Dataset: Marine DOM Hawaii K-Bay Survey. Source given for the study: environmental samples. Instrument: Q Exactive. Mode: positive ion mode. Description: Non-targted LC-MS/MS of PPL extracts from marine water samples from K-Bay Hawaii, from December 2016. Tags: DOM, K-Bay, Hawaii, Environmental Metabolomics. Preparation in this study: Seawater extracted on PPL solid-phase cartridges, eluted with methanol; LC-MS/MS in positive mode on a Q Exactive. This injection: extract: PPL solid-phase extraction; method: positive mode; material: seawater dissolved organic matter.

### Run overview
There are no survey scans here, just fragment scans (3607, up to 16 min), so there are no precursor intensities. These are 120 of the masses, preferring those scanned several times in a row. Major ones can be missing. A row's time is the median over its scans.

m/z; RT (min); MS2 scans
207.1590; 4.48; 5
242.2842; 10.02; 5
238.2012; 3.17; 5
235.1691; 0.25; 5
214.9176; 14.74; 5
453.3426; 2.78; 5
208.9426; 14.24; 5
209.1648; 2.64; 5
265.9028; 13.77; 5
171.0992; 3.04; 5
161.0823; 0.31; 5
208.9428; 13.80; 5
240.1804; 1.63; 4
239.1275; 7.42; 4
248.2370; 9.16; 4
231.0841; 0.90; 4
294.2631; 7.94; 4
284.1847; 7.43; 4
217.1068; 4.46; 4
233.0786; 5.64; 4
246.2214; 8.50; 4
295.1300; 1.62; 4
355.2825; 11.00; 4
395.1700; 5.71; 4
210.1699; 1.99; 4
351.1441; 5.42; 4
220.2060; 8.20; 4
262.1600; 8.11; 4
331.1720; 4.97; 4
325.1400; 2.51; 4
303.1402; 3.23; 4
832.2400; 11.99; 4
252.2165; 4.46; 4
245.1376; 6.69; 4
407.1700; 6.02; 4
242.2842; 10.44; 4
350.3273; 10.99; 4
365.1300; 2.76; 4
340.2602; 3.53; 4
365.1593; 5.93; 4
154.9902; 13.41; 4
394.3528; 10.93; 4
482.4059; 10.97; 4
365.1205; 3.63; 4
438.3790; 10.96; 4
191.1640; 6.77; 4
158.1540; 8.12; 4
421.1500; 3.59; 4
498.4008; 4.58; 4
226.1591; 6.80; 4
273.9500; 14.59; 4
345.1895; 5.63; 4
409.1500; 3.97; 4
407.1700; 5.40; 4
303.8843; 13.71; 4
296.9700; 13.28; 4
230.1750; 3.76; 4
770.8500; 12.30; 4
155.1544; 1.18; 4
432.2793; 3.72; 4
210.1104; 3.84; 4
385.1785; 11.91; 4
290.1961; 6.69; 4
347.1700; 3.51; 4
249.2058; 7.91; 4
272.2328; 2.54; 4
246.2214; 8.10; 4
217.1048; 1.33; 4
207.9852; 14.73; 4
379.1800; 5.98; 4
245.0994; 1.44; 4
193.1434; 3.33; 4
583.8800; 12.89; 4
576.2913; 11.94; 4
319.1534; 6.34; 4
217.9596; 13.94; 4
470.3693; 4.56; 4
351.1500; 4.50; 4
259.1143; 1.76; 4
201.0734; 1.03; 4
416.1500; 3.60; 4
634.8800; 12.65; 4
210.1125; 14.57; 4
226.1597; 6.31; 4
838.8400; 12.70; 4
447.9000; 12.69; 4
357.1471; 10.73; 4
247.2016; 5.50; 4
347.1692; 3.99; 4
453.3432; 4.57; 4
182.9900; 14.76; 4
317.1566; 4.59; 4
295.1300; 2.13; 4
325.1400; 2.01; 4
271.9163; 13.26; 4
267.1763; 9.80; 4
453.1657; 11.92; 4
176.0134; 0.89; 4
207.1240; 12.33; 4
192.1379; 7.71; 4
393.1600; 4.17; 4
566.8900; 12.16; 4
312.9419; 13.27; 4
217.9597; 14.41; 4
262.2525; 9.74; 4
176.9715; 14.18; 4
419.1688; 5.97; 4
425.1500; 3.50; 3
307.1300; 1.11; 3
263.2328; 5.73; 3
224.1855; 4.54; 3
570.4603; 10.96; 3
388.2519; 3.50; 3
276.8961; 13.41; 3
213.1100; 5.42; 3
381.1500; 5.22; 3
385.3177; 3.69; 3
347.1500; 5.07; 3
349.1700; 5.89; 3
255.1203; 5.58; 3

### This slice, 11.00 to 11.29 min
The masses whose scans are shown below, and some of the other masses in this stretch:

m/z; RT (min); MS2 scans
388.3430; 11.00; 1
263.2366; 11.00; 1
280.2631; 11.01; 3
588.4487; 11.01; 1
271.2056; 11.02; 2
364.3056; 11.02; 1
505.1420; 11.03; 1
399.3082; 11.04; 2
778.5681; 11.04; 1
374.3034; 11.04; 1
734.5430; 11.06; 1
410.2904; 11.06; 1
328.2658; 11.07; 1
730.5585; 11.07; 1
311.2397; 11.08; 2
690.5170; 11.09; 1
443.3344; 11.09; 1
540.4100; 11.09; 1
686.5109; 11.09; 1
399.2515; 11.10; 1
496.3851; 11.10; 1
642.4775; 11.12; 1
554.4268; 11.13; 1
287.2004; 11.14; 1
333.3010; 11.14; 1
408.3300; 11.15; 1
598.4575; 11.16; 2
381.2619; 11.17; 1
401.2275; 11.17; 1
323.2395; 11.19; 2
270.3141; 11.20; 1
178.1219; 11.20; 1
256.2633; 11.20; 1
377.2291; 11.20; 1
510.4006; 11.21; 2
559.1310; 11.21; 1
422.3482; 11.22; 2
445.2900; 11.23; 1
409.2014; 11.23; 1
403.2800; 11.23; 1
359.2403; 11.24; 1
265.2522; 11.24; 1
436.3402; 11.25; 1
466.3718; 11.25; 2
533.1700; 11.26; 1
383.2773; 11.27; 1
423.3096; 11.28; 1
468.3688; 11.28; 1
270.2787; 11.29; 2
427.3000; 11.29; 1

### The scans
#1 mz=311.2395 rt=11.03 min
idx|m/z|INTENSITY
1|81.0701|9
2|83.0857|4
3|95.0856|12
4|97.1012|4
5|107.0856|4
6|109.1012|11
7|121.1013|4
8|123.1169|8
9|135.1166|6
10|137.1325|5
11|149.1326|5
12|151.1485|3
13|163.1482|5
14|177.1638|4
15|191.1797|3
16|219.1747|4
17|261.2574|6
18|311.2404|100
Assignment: By mass alone: 163.1482 C12H19+, 151.1485 C11H19+, 149.1326 C11H17+, 137.1325 C10H17+, 135.1166 C10H15+, 123.1169 C9H15+, 121.1013 C9H13+, 109.1012 C8H13+, 107.0856 C8H11+, 97.1012 C7H13+, 95.0856 C7H11+, 83.0857 C6H11+, 81.0701 C6H9+. Formula candidates: C19H35OS+ 0.29. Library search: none.

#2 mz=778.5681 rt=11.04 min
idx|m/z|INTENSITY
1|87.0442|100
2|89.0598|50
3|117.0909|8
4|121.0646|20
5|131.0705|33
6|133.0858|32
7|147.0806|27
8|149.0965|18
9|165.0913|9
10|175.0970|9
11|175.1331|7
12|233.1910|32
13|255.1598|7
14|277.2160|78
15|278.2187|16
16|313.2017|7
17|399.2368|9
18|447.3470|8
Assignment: Ion formula probably C41H80NO12+. Estimated probability 0.80.
Annotated peaks: 87.0442 = C4H7O2+ | 117.0909 = C6H13O2+ | 121.0646 = C8H9O+ | 131.0705 = C6H11O3+ | 147.0806 = C10H11O+ | 149.0965 = C10H13O+ | 165.0913 = C10H13O2+ | 175.0970 = C8H15O4+ | 175.1331 = C9H19O3+ | 233.1910 = C16H25O+ | 255.1598 = C14H23O4+ | 277.2160 = C18H29O2+ | 313.2017 = C17H29O5+ | 399.2368 = C21H35O7+

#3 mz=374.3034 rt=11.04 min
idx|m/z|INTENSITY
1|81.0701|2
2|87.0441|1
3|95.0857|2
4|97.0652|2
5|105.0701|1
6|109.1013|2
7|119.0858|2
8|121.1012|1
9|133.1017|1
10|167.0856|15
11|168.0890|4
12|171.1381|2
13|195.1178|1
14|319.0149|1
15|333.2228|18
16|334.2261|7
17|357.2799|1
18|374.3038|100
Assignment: The ion is C22H41NNaO2+. This ion alone may not settle the call.

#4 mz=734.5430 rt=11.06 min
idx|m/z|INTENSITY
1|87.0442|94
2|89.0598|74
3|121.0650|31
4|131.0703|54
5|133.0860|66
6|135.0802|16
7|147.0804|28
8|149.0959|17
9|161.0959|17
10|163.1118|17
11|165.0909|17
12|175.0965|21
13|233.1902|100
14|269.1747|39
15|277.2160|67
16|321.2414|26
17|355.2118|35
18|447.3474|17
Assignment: Likely formula C39H72O11 ([M+NH4]+, ion C39H76NO11+). Estimated probability 0.93.
Annotated peaks: 87.0442 = C4H7O2+ | 121.0650 = C8H9O+ | 131.0703 = C6H11O3+ | 135.0802 = C9H11O+ | 147.0804 = C10H11O+ | 149.0959 = C10H13O+ | 161.0959 = C11H13O+ | 163.1118 = C11H15O+ | 165.0909 = C10H13O2+ | 175.0965 = C8H15O4+ | 233.1902 = C16H25O+ | 269.1747 = C15H25O4+ | 277.2160 = C18H29O2+ | 321.2414 = C20H33O3+ | 355.2118 = C19H31O6+

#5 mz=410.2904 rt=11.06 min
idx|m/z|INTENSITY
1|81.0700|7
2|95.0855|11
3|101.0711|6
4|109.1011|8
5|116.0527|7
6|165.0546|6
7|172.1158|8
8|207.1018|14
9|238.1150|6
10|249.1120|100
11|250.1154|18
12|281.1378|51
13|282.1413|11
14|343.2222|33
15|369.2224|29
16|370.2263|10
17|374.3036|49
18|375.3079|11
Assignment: Ion formula probably C23H40NO5+. Some main peaks are unassigned, so the spectrum may be mixed.

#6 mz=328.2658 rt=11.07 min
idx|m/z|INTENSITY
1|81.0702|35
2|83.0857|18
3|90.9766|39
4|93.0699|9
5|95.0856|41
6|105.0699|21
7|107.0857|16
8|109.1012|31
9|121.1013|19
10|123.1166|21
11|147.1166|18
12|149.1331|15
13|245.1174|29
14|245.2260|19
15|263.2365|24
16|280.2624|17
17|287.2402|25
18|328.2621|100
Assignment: Neutral losses: CH4S to 280.2624. By mass alone: 149.1331 C11H17+, 123.1166 C9H15+, 121.1013 C9H13+, 109.1012 C8H13+, 107.0857 C8H11+, 105.0699 C8H9+, 95.0856 C7H11+, 93.0699 C7H9+, 83.0857 C6H11+, 81.0702 C6H9+. No confident formula. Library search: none.

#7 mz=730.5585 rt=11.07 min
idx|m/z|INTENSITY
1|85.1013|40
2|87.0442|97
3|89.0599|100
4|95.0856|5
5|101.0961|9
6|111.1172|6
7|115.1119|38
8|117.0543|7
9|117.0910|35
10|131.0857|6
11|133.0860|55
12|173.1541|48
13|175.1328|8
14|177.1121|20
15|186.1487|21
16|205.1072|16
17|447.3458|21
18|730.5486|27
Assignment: By mass alone: 131.0857 C10H11+, 117.0543 C5H9O3+, 111.1172 C8H15+, 95.0856 C7H11+, 89.0599 C4H9O2+, 87.0442 C4H7O2+, 85.1013 C6H13+. Possible markers: 89.0599 (polyethylene glycol unit). No confident formula. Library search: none.

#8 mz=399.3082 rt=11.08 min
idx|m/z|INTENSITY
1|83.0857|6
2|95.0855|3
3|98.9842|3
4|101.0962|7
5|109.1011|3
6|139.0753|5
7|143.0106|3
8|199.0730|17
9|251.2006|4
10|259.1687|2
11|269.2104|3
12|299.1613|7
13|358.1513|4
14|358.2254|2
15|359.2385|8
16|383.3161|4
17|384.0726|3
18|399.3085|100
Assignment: The ion is C21H44NaO5+. This ion alone may not settle the call.

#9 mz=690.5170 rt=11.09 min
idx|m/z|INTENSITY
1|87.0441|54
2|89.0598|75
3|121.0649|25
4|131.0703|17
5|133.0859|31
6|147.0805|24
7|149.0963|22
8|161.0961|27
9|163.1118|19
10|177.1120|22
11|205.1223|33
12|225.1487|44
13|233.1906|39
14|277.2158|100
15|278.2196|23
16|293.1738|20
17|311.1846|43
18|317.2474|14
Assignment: Likely formula C37H68O10 ([M+NH4]+, ion C37H72NO10+). Estimated probability 0.89.
Annotated peaks: 87.0441 = C4H7O2+ | 121.0649 = C8H9O+ | 131.0703 = C6H11O3+ | 147.0805 = C10H11O+ | 149.0963 = C10H13O+ | 161.0961 = C11H13O+ | 163.1118 = C11H15O+ | 205.1223 = C13H17O2+ | 225.1487 = C13H21O3+ | 233.1906 = C16H25O+ | 277.2158 = C18H29O2+ | 293.1738 = C17H25O4+ | 311.1846 = C17H27O5+ | 317.2474 = C21H33O2+

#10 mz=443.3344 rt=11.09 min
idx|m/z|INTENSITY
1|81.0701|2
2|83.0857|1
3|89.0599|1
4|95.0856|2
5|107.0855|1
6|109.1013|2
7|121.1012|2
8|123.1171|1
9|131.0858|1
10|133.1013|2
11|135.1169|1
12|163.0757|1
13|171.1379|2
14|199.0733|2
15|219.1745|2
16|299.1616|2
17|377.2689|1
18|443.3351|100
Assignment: Likely formula C23H48O6 ([M+Na]+, ion C23H48NaO6+). Estimated probability 0.92. Class: Organooxygen compounds. This ion alone may not settle the call.
Annotated peaks: 81.0701 = C6H9+ | 83.0857 = C6H11+ | 95.0856 = C7H11+ | 107.0855 = C8H11+ | 109.1013 = C8H13+ | 121.1012 = C9H13+ | 123.1171 = C9H15+ | 131.0858 = C10H11+ | 133.1013 = C10H13+ | 135.1169 = C10H15+ | 171.1379 = C10H19O2+ | 219.1745 = C15H23O+ | 443.3351 = C23H48NaO6+ precursor

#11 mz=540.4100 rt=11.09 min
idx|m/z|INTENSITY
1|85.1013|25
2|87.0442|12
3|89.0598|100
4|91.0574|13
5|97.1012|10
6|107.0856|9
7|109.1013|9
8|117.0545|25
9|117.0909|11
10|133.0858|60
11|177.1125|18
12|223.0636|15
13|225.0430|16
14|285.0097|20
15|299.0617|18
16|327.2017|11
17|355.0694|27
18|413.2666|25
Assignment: Likely formula C27H54O9 ([M+NH4]+, ion C27H58NO9+). Estimated probability 0.87. Class: Carboxylic acids and derivatives.
Annotated peaks: 85.1013 = C6H13+ | 87.0442 = C4H7O2+ | 89.0598 = C4H9O2+ | 97.1012 = C7H13+ | 107.0856 = C8H11+ | 109.1013 = C8H13+ | 117.0545 = C5H9O3+ | 117.0909 = C6H13O2+ | 133.0858 = C6H13O3+ | 177.1125 = C8H17O4+ | 327.2017 = C14H31O8+

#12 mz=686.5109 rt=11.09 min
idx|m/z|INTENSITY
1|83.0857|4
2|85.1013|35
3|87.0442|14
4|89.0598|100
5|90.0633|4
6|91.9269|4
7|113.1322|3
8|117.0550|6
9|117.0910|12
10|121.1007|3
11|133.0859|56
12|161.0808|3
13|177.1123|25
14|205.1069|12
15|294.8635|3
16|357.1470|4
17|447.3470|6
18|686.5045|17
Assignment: By mass alone: 117.0550 C5H9O3+, 89.0598 C4H9O2+, 87.0442 C4H7O2+, 85.1013 C6H13+. Possible markers: 89.0598 (polyethylene glycol unit). No confident formula. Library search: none.

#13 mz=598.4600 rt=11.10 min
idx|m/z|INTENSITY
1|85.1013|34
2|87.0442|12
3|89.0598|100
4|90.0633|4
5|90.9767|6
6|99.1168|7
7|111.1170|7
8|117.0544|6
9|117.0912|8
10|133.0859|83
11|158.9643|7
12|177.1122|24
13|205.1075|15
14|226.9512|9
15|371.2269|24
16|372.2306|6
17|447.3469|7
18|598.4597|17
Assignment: By mass alone: 117.0544 C5H9O3+, 111.1170 C8H15+, 99.1168 C7H15+, 89.0598 C4H9O2+, 87.0442 C4H7O2+, 85.1013 C6H13+. Possible markers: 89.0598 (polyethylene glycol unit). No confident formula. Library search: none.

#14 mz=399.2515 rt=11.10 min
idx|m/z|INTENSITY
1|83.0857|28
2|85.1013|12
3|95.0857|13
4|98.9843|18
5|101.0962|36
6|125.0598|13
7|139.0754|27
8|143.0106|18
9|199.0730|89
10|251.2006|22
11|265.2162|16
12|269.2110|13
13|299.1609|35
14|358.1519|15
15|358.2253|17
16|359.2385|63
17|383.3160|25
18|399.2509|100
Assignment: Tentatively Tri(butoxyethyl)phosphate, CCCCOCCOP(=O)(OCCOCCCC)OCCOCCCC (C18H39O7P, [M+H]+). Estimated probability 0.62.
Candidates for C18H39O7P [M+H]+, with the chance of each: 0.62 Tri(butoxyethyl)phosphate, CCCCOCCOP(=O)(OCCOCCCC)OCCOCCCC | 0.05 tris[1-(2-methylpropoxy)ethyl] phosphate, CC(C)COC(C)OP(=O)(OC(C)OCC(C)C)OC(C)OCC(C)C | 0.05 tris(3-hydroxyhexyl) phosphate, CCCC(O)CCOP(=O)(OCCC(O)CCC)OCCC(O)CCC | 0.28 other
Annotated peaks: 83.0857 = C6H11+ | 85.1013 = C6H13+ | 95.0857 = C7H11+ | 98.9843 = H4O4P+ | 101.0962 = C6H13O+ | 125.0598 = C7H9O2+ | 139.0754 = C8H11O2+ | 143.0106 = C2H8O5P+ | 199.0730 = C6H16O5P+ | 251.2006 = C16H27O2+ | 265.2162 = C17H29O2+ | 269.2110 = C16H29O3+ | 299.1609 = C12H28O6P+ | 399.2509 = C18H40O7P+ precursor

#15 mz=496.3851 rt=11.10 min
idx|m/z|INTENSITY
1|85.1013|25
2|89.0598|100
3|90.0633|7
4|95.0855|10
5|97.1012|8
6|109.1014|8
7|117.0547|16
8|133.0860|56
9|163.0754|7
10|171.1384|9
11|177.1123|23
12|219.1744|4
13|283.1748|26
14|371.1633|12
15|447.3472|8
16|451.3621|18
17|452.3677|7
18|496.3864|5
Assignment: Likely formula C25H50O8 ([M+NH4]+, ion C25H54NO8+). Estimated probability 0.73.
Candidates for C25H50O8 [M+NH4]+, with the chance of each: 0.16 CCCCCCCCCCCCOCCOCCOCCOCCOCCOCCOC=O (in silico) | 0.84 other
Annotated peaks: 85.1013 = C6H13+ | 89.0598 = C4H9O2+ | 95.0855 = C7H11+ | 97.1012 = C7H13+ | 109.1014 = C8H13+ | 117.0547 = C5H9O3+ | 133.0860 = C6H13O3+ | 163.0754 = C10H11O2+ | 171.1384 = C10H19O2+ | 177.1123 = C8H17O4+ | 219.1744 = C15H23O+ | 283.1748 = C12H27O7+ | 451.3621 = C24H51O7+ | 496.3864 = C25H54NO8+ precursor

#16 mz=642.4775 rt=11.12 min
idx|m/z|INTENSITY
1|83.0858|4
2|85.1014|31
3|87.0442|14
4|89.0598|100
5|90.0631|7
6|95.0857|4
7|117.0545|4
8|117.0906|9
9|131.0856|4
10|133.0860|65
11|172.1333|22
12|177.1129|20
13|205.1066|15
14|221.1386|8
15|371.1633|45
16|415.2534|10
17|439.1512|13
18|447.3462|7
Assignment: The ion is C32H68NO11+. Estimated probability 0.98.
Annotated peaks: 83.0858 = C6H11+ | 85.1014 = C6H13+ | 87.0442 = C4H7O2+ | 89.0598 = C4H9O2+ | 117.0545 = C5H9O3+ | 117.0906 = C6H13O2+ | 131.0856 = C10H11+ | 133.0860 = C6H13O3+ | 172.1333 = C9H18NO2+ | 177.1129 = C8H17O4+ | 205.1066 = C9H17O5+ | 221.1386 = C10H21O5+ | 415.2534 = C18H39O10+

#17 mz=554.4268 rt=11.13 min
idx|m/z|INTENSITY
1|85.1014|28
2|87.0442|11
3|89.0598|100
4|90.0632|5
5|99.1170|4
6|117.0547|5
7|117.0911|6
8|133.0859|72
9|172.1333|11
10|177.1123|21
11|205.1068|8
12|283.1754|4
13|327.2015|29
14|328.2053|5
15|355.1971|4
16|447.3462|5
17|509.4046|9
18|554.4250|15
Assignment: Likely formula C28H56O9 ([M+NH4]+, ion C28H60NO9+). Estimated probability 0.92. Class: Carboxylic acids and derivatives.
Candidates for C28H56O9 [M+NH4]+, with the chance of each: 0.14 CCCCCCCCCCCCCOCCOCCOCCOCCOCCOCCOCCOC=O (in silico) | 0.86 other
Annotated peaks: 85.1014 = C6H13+ | 87.0442 = C4H7O2+ | 89.0598 = C4H9O2+ | 99.1170 = C7H15+ | 117.0547 = C5H9O3+ | 117.0911 = C6H13O2+ | 133.0859 = C6H13O3+ | 172.1333 = C9H18NO2+ | 177.1123 = C8H17O4+ | 205.1068 = C9H17O5+ | 283.1754 = C12H27O7+ | 327.2015 = C14H31O8+ | 355.1971 = C15H31O9+ | 509.4046 = C27H57O8+ | 554.4250 = C28H60NO9+ precursor

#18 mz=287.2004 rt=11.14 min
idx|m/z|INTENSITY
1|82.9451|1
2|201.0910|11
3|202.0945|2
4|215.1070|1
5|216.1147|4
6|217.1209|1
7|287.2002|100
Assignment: The ion is C19H27O2+. Possibly formed in the source. Estimated probability 0.96.
Annotated peaks: 201.0910 = C13H13O2+ | 215.1070 = C14H15O2+ | 216.1147 = C14H16O2+• | 287.2002 = C19H27O2+ precursor

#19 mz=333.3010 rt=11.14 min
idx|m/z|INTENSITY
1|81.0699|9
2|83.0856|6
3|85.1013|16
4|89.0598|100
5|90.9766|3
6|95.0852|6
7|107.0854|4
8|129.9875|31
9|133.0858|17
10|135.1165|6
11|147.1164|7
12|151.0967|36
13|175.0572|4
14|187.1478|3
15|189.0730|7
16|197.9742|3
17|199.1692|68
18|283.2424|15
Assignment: Likely formula C19H40O4 ([M+H]+, ion C19H41O4+). Estimated probability 0.74. Class: Organooxygen compounds.
Candidates for C19H40O4 [M+H]+, with the chance of each: 0.45 2-[2-(2-tridecoxyethoxy)ethoxy]ethanol, CCCCCCCCCCCCCOCCOCCOCCO | 0.55 other
Annotated peaks: 81.0699 = C6H9+ | 83.0856 = C6H11+ | 85.1013 = C6H13+ | 95.0852 = C7H11+ | 135.1165 = C10H15+ | 147.1164 = C11H15+ | 151.0967 = C6H15O4+

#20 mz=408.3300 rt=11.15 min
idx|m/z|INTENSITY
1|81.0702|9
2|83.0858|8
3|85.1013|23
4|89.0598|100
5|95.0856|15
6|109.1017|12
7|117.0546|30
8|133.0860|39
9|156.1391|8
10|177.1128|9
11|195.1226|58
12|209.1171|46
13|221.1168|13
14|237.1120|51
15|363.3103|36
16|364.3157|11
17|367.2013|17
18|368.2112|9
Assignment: [M+NH4]+ of C21H42O6; a weak lead is 2-[2-[2-(2-dodecoxyethoxy)ethoxy]ethoxy]ethyl formate, CCCCCCCCCCCCOCCOCCOCCOCCOC=O or something close to it. This scan alone may not settle the call. Estimated probability 0.58.
Annotated peaks: 81.0702 = C6H9+ | 83.0858 = C6H11+ | 85.1013 = C6H13+ | 95.0856 = C7H11+ | 109.1017 = C8H13+ | 117.0546 = C5H9O3+ | 156.1391 = C9H18NO+ | 195.1226 = C8H19O5+ | 209.1171 = C12H17O3+ | 363.3103 = C20H43O5+

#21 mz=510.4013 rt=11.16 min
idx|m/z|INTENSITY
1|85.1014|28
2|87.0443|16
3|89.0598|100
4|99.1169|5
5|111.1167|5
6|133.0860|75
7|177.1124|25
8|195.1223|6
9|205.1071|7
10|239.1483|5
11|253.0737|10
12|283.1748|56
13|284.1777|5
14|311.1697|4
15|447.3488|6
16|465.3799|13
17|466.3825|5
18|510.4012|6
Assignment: Likely formula C26H52O8 ([M+NH4]+, ion C26H56NO8+). Estimated probability 0.73.
Annotated peaks: 85.1014 = C6H13+ | 87.0443 = C4H7O2+ | 89.0598 = C4H9O2+ | 99.1169 = C7H15+ | 111.1167 = C8H15+ | 133.0860 = C6H13O3+ | 177.1124 = C8H17O4+ | 195.1223 = C8H19O5+ | 205.1071 = C9H17O5+ | 239.1483 = C10H23O6+ | 283.1748 = C12H27O7+ | 311.1697 = C13H27O8+ | 465.3799 = C25H53O7+ | 510.4012 = C26H56NO8+ precursor

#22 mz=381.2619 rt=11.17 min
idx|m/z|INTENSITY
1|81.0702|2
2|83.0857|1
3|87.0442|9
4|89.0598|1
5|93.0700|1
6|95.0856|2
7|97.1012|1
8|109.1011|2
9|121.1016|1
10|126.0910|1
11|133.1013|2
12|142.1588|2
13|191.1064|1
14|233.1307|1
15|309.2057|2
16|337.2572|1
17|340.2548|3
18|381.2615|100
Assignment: By mass alone: 142.1588 C9H20N+, 133.1013 C10H13+, 121.1016 C9H13+, 109.1011 C8H13+, 97.1012 C7H13+, 95.0856 C7H11+, 93.0700 C7H9+, 89.0598 C4H9O2+, 87.0442 C4H7O2+, 83.0857 C6H11+, 81.0702 C6H9+. No confident formula. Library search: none.

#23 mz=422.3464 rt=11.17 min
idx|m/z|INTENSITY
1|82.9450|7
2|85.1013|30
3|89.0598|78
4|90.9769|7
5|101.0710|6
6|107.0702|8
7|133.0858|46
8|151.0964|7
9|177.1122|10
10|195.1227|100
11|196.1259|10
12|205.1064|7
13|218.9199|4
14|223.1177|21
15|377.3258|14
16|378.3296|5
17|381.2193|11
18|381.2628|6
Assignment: Likely formula C22H44O6 ([M+NH4]+, ion C22H48NO6+). Estimated probability 0.91. Class: Carboxylic acids and derivatives.
Candidates for C22H44O6 [M+NH4]+, with the chance of each: 0.12 CCCCCCCCCCCCCOCCOCCOCCOCCOC=O (in silico) | 0.88 other
Annotated peaks: 85.1013 = C6H13+ | 107.0702 = C4H11O3+ | 151.0964 = C6H15O4+ | 195.1227 = C8H19O5+ | 205.1064 = C9H17O5+ | 223.1177 = C9H19O6+ | 377.3258 = C21H45O5+

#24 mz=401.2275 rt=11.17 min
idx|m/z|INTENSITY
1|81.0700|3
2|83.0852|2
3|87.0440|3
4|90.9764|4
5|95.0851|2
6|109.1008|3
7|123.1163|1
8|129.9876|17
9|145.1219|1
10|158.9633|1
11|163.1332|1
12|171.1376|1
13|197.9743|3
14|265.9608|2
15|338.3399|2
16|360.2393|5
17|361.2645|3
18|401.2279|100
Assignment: By mass alone: 163.1332 C8H19O3+, 123.1163 C9H15+, 109.1008 C8H13+, 95.0851 C7H11+, 87.0440 C4H7O2+, 83.0852 C6H11+, 81.0700 C6H9+. No confident formula. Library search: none.

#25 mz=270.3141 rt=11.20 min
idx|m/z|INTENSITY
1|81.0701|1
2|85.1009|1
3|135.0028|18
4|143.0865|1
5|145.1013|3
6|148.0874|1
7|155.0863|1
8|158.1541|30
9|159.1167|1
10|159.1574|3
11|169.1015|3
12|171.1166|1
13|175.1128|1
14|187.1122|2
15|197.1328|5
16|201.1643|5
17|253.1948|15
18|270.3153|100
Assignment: Ion formula probably C18H40N+. This scan alone may not settle the call.

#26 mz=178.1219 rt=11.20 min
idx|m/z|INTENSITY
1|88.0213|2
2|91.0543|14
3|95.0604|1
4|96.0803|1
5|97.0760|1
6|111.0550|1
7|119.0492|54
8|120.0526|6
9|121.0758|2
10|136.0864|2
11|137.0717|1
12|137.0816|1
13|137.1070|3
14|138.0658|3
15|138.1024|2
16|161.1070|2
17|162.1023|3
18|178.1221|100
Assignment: The ion is C11H16NO+. Estimated probability 0.96.
Annotated peaks: 91.0543 = C7H7+ | 119.0492 = C8H7O+ | 178.1221 = C11H16NO+ precursor

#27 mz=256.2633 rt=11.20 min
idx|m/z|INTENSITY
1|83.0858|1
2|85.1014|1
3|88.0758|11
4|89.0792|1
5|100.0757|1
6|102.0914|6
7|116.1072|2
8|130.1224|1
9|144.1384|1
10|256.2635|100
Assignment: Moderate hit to Palmitamide, CCCCCCCCCCCCCCCC(N)=O; C16H33NO as [M+H]+. The formula is firmer than the structure. The spectrum does not place double bonds or branches.
Annotated peaks: 83.0858 = C6H11+ | 85.1014 = C6H13+ | 88.0758 = C4H10NO+ | 100.0757 = C5H10NO+ | 102.0914 = C5H12NO+ | 116.1072 = C6H14NO+ | 130.1224 = C7H16NO+ | 144.1384 = C8H18NO+ | 256.2635 = C16H34NO+ precursor

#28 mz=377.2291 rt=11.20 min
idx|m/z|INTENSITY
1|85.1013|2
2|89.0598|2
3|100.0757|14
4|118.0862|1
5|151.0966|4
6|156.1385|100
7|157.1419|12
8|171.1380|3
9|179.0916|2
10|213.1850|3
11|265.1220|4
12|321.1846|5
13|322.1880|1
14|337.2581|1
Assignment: Formula candidates: C17H33N2O7+ 0.08. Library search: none.

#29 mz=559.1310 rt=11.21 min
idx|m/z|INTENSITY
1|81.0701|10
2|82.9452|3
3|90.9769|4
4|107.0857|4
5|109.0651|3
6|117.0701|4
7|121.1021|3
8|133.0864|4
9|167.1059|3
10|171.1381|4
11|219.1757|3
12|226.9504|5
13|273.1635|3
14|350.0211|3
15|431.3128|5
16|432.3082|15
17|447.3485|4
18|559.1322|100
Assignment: By mass alone: 133.0864 C6H13O3+, 121.1021 C9H13+, 117.0701 C9H9+, 107.0857 C8H11+, 81.0701 C6H9+. Possible markers: 133.0864 (polyethylene glycol unit). No confident formula. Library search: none.

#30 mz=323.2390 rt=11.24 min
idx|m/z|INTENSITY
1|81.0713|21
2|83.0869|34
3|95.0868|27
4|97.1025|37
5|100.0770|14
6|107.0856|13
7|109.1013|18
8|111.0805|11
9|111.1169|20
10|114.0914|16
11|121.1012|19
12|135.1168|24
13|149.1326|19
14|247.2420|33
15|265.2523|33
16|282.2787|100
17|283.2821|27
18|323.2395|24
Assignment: By mass alone: 149.1326 C11H17+, 135.1168 C10H15+, 121.1012 C9H13+, 111.1169 C8H15+, 109.1013 C8H13+, 107.0856 C8H11+. No confident formula. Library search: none.

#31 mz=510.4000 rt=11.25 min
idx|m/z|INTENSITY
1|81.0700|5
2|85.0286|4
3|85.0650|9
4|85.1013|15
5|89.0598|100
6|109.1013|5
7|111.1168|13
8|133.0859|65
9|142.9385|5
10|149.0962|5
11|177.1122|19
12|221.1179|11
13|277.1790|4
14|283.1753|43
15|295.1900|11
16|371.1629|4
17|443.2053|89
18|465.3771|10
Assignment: Likely formula C26H52O8 ([M+NH4]+, ion C26H56NO8+). Estimated probability 0.91.
Candidates for C26H52O8 [M+NH4]+, with the chance of each: 0.17 CCCCCCCCCCCCCC(=O)OCCOCCOCCOCCOCCOCCO | 0.83 other
Annotated peaks: 81.0700 = C6H9+ | 85.0286 = C4H5O2+ | 85.0650 = C5H9O+ | 85.1013 = C6H13+ | 89.0598 = C4H9O2+ | 109.1013 = C8H13+ | 111.1168 = C8H15+ | 133.0859 = C6H13O3+ | 149.0962 = C10H13O+ | 177.1122 = C8H17O4+ | 221.1179 = C13H17O3+ | 277.1790 = C17H25O3+ | 283.1753 = C12H27O7+ | 465.3771 = C25H53O7+

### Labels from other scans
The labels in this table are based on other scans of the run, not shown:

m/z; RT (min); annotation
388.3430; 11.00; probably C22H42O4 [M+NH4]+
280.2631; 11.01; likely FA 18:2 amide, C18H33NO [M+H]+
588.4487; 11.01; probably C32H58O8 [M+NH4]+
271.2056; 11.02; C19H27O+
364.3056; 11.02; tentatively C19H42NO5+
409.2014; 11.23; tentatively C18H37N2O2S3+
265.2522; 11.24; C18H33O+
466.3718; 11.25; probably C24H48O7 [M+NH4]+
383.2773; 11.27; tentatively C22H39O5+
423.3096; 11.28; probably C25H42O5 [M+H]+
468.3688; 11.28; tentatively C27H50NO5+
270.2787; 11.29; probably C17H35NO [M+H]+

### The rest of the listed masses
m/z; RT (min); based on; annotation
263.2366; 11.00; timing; probably [M+H-NH3]+ of the molecule that gives 280.2631 (likely FA 18:2 amide)
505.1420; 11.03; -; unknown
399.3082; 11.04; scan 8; probably C21H44NaO5+
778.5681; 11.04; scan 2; tentatively C41H80NO12+
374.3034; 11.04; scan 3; probably C22H41NNaO2+
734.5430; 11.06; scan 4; probably C39H72O11 [M+NH4]+
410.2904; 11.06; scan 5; tentatively C23H40NO5+ (the spectrum may be mixed)
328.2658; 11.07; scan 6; unknown
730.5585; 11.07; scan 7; unknown
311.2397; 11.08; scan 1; unknown
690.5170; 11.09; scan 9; probably C37H68O10 [M+NH4]+
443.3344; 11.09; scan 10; probably C23H48O6 [M+Na]+
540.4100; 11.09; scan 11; probably C27H54O9 [M+NH4]+
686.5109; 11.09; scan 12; unknown
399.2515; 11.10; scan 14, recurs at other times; tentatively Tri(butoxyethyl)phosphate, C18H39O7P [M+H]+, usually a lab contaminant (perhaps background, or a peak's tail)
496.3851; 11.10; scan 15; probably C25H50O8 [M+NH4]+
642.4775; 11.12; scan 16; C32H68NO11+
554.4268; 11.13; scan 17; probably C28H56O9 [M+NH4]+
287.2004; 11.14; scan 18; C19H27O2+
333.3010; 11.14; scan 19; probably C19H40O4 [M+H]+
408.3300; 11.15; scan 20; tentatively 2-[2-[2-(2-dodecoxyethoxy)ethoxy]ethoxy]ethyl formate or an isomer, C21H42O6 [M+NH4]+, usually a lab contaminant
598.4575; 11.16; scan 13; unknown
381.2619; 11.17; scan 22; unknown
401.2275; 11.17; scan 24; unknown
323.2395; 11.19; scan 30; unknown
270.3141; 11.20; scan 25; tentatively C18H40N+
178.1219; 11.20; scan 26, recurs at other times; C11H16NO+ (perhaps background, or a peak's tail)
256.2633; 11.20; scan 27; tentatively Palmitamide or an isomer, C16H33NO [M+H]+, usually a lab contaminant
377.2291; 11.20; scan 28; unknown
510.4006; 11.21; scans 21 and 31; probably C26H52O8 [M+NH4]+
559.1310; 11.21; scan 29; unknown
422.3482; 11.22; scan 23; probably C22H44O6 [M+NH4]+
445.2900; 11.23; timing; probably [M+Na]+ of the molecule that gives 423.3096 (C25H42O5)
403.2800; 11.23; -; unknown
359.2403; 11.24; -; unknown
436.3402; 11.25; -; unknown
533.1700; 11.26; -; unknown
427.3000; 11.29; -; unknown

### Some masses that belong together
- At 11.01 min, 2 masses probably come from one molecule, likely FA 18:2 amide (C18H33NO): 280.2631 [M+H]+ and 263.2366 [M+H-NH3]+.
- At 11.28 min, 2 masses probably come from one molecule, C25H42O5: 423.3096 [M+H]+ and 445.2900 [M+Na]+.